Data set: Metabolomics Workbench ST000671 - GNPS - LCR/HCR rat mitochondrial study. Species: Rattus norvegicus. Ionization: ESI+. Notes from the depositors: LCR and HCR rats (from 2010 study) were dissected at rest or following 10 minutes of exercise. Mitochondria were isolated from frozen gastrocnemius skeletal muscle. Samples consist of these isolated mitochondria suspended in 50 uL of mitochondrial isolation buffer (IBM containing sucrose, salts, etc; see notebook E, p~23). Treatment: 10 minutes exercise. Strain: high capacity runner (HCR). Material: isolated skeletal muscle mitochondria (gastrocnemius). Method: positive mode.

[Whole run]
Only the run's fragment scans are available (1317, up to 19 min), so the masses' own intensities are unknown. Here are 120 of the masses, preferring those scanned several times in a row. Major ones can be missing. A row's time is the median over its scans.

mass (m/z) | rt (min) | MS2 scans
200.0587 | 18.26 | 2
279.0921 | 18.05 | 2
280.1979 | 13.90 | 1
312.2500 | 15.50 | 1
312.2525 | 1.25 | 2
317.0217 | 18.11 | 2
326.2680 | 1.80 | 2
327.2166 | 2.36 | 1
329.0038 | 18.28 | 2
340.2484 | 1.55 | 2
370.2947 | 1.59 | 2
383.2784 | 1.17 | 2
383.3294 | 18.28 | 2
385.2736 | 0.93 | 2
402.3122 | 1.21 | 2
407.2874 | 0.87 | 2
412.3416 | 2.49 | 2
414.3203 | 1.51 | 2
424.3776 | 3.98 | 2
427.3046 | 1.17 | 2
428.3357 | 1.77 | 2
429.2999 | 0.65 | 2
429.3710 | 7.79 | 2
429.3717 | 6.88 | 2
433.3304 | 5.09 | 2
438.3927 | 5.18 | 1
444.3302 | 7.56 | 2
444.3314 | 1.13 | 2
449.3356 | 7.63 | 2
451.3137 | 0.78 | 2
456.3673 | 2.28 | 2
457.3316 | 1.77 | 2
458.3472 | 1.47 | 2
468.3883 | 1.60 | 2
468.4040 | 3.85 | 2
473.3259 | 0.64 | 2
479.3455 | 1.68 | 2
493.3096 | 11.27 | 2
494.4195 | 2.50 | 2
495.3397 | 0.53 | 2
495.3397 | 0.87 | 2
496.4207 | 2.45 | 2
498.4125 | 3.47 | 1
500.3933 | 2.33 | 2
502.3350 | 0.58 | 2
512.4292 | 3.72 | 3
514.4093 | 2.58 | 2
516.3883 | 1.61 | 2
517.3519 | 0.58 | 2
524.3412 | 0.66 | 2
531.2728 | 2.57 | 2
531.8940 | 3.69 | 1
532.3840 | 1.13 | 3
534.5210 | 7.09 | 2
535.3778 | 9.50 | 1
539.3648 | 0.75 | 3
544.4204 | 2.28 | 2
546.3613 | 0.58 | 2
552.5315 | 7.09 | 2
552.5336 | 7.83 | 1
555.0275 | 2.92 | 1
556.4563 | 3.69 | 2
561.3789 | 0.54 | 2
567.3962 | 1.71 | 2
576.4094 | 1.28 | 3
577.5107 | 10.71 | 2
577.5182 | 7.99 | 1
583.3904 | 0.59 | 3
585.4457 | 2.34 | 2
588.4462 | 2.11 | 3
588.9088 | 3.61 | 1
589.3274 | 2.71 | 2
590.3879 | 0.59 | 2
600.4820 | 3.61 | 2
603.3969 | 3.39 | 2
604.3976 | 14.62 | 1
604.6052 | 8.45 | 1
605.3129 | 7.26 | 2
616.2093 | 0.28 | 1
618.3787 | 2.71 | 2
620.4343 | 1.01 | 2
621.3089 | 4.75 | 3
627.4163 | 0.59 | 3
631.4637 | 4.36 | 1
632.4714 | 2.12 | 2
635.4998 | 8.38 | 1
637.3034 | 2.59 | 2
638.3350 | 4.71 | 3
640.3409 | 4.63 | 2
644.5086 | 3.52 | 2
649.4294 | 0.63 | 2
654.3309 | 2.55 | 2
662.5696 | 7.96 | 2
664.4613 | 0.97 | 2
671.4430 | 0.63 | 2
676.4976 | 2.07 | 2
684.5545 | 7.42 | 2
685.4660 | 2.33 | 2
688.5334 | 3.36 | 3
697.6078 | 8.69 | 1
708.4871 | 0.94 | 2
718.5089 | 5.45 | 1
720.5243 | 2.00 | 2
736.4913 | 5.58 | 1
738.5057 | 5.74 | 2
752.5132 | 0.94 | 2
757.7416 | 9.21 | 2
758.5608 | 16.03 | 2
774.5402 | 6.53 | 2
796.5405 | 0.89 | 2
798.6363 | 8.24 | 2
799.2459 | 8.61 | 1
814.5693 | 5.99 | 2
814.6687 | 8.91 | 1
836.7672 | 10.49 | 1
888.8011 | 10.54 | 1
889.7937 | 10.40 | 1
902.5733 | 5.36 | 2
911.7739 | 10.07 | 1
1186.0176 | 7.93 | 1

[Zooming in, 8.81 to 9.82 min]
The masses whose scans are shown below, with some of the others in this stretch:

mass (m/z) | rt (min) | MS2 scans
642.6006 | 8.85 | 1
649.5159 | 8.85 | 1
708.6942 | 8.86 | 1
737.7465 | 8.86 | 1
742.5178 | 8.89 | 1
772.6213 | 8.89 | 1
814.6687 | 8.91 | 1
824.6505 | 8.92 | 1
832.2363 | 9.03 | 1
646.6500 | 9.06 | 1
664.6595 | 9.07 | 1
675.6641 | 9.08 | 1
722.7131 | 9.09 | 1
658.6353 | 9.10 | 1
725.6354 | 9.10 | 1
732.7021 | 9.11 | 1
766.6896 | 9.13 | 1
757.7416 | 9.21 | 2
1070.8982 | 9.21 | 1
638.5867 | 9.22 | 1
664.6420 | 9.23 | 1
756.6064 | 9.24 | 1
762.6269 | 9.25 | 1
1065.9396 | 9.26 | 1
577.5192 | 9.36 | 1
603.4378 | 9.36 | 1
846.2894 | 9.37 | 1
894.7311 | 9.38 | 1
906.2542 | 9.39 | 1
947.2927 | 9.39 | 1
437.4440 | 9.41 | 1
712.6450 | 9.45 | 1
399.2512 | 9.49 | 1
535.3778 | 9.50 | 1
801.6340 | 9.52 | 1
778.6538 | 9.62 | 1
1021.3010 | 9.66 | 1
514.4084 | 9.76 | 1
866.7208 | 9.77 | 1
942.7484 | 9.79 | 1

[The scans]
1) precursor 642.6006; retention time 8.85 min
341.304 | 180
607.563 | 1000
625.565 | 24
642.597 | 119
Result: Ion formula probably C39H80NO5+.
Fragment ions:
- 642.597 C39H80NO5+ precursor
- 607.563 C39H75O4+ (H2O + NH3 lost)
- 341.304 C21H41O3+

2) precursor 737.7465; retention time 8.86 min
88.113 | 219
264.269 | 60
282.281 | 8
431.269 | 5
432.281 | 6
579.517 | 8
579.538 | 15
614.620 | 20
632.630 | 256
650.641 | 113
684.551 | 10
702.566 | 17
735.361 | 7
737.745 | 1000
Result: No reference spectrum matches. Ranked ion formulas (unconfirmed): C47H97N2O3+ 0.28. Low-mass fragments fit 88.113 C5H14N+.

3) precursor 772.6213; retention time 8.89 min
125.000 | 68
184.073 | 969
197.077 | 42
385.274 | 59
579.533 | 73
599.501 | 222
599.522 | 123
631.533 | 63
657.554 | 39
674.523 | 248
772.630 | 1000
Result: Level 3: PC O-36:2 | C44H86NO7P | [M+H]+. Only the total of carbons and double bonds is known.
Fragment ions:
- 772.630 C44H87NO7P+ precursor
- 579.533 C37H71O4+ (C7H16NO3P lost)
- 184.073 C5H15NO4P+
- 125.000 C2H6O4P+

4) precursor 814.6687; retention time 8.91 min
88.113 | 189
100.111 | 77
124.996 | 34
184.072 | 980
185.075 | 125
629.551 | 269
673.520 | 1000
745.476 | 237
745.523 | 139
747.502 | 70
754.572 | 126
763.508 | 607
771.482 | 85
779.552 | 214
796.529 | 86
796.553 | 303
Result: Ion formula probably C47H93NO7P+. This scan alone may not settle the call. (p = 0.70).
Fragment ions:
- 673.520 C38H74O7P+ (C9H19N lost)
- 100.111 C6H14N+
- 88.113 C5H14N+

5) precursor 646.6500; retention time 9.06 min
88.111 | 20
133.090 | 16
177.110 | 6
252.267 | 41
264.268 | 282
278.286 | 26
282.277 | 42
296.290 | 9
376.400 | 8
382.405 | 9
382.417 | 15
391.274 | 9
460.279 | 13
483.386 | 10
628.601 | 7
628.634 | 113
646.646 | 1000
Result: Composition C43H84NO2+; not identified further. (p = 1.00). Class: Sphingolipids.
Fragment ions:
- 646.646 C43H84NO2+ precursor
- 628.634 C43H82NO+ (H2O lost)
- 282.277 C18H36NO+
- 264.268 C18H34N+
- 252.267 C17H34N+
- 88.111 C5H14N+

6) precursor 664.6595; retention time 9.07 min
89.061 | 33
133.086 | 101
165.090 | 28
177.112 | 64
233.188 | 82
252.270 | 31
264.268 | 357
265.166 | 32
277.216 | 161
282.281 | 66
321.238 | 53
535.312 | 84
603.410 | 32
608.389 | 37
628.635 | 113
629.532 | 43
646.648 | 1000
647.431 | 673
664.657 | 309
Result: Fragments are those of a ceramide. Mass fits Cer 18:1;O2/25:0, C43H85NO3, as [M+H]+. Double-bond positions are not determined.
Fragment ions:
- 664.657 C43H86NO3+ precursor
- 646.648 C43H84NO2+ (H2O lost)
- 628.635 C43H82NO+ (2 H2O lost)
- 282.281 C18H36NO+
- 277.216 C18H29O2+
- 264.268 C18H34N+
- 233.188 C16H25O+

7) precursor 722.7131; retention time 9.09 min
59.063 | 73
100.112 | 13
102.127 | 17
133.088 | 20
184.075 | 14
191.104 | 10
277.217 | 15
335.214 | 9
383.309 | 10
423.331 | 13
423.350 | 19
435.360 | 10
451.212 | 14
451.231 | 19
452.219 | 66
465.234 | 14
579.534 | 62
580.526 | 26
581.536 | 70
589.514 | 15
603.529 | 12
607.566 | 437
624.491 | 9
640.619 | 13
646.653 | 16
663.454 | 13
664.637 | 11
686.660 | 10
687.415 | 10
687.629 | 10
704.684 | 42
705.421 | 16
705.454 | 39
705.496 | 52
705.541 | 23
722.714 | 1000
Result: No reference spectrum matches. Ranked ion formulas (unconfirmed): C50H92NO+ 0.33.

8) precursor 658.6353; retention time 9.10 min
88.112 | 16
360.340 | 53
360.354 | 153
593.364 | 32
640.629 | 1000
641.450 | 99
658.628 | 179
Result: Likely inorganic or metal-containing ion. (p = 0.80)

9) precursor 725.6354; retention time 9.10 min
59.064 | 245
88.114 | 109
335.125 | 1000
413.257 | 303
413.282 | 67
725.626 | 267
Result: Ion formula probably C43H85N2O6+. Another ion of the same compound would help confirm this.

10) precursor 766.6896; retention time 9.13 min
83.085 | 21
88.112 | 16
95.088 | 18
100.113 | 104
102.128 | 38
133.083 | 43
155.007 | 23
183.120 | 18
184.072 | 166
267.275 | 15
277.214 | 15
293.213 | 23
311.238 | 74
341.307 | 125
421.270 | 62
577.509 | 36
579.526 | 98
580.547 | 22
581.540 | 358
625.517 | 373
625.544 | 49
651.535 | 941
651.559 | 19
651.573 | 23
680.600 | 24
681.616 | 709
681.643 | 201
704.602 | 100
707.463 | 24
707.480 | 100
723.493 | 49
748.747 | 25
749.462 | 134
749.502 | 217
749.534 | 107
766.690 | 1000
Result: Ion formula probably C47H92NO6+. This spectrum alone may not be enough to confirm it.

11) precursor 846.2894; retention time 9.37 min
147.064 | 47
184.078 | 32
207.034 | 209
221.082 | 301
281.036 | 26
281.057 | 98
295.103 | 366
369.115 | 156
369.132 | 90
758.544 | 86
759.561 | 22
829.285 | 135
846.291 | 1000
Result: Likely siloxane background ion. (p = 0.95)

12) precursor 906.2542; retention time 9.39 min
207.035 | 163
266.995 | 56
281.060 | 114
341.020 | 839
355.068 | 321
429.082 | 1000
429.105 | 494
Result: Likely siloxane background ion. This scan alone may not settle the call. (p = 0.93)

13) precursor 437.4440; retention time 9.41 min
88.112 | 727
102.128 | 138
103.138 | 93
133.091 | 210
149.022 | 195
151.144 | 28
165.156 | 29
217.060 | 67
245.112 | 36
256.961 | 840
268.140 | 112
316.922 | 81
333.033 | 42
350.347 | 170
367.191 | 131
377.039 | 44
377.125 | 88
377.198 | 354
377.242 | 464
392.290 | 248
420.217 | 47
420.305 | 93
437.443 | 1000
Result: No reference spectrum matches. Formula: undetermined. Low-mass fragments fit 102.128 C6H16N+, 88.112 C5H14N+.

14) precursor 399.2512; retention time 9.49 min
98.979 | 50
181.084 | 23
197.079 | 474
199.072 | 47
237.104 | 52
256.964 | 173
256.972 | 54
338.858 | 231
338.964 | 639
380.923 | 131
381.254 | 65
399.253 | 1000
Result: Ion formula probably C18H40O7P+. This spectrum alone may not be enough to confirm it.

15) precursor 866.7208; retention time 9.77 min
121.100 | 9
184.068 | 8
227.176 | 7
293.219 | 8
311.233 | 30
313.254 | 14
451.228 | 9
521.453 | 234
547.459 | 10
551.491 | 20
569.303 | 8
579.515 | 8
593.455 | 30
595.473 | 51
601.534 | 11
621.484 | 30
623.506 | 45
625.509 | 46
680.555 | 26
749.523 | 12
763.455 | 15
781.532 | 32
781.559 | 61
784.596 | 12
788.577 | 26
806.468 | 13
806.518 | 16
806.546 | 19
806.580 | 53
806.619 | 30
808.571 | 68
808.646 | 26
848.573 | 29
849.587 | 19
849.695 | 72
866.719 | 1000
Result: triacylglycerol; TG 52:7; C55H92O6; [M+NH4]+. Only the total of carbons and double bonds is known.
Fragment ions:
- 866.719 C55H96NO6+ precursor
- 849.695 C55H93O6+ (NH3 lost)
- 808.646 C51H86NO6+ (C4H10 lost)
- 625.509 C40H67NO4+•
- 623.506 C41H67O4+
- 621.484 C41H65O4+
- 601.534 C43H69O+
- 595.473 C39H63O4+
- 593.455 C39H61O4+
- 521.453 C33H61O4+
- 313.254 C22H33O+

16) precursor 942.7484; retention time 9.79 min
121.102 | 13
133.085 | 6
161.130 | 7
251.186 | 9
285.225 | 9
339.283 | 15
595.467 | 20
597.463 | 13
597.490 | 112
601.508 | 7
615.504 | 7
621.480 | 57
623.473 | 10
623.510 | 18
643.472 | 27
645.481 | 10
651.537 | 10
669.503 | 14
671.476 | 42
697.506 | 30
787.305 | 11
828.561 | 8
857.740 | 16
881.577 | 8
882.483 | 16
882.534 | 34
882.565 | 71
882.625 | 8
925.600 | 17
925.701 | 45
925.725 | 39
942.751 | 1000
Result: Composition C61H100NO6+; not identified further.

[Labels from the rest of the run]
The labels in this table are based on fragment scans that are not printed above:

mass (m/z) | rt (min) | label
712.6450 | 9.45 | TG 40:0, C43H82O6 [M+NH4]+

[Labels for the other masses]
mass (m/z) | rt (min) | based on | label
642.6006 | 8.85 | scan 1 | tentatively C39H80NO5+
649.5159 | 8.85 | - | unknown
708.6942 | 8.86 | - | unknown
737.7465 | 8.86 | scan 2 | unknown
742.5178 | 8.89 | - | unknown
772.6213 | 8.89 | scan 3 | PC O-36:2, C44H86NO7P [M+H]+
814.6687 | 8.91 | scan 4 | tentatively C47H93NO7P+
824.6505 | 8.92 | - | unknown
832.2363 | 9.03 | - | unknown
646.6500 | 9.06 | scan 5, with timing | probably [M+H-H2O]+ of the molecule that gives 664.6595 (Cer 18:1;O2/25:0)
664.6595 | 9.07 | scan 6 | Cer 18:1;O2/25:0, C43H85NO3 [M+H]+
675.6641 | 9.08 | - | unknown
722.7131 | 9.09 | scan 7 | unknown
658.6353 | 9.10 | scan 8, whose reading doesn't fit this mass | unknown
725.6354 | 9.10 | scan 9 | tentatively C43H85N2O6+
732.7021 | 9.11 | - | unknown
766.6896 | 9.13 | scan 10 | tentatively C47H92NO6+
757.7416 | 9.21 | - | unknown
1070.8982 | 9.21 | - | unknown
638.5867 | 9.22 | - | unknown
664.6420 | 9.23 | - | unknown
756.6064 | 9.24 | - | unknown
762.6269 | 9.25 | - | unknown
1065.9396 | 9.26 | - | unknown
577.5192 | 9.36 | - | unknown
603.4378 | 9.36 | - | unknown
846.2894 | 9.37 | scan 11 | probably a siloxane background ion
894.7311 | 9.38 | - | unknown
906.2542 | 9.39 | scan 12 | probably a siloxane background ion
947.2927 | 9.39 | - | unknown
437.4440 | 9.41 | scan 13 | unknown
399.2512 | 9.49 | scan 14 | tentatively C18H40O7P+
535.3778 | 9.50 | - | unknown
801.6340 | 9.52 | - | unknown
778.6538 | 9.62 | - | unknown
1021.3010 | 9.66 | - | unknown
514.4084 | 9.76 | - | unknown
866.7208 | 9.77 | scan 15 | TG 52:7, C55H92O6 [M+NH4]+
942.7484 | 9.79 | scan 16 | probably C61H100NO6+

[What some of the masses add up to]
- At 9.07 min, 2 masses probably come from one molecule, Cer 18:1;O2/25:0 (C43H85NO3): 664.6595 [M+H]+ and 646.6500 [M+H-H2O]+.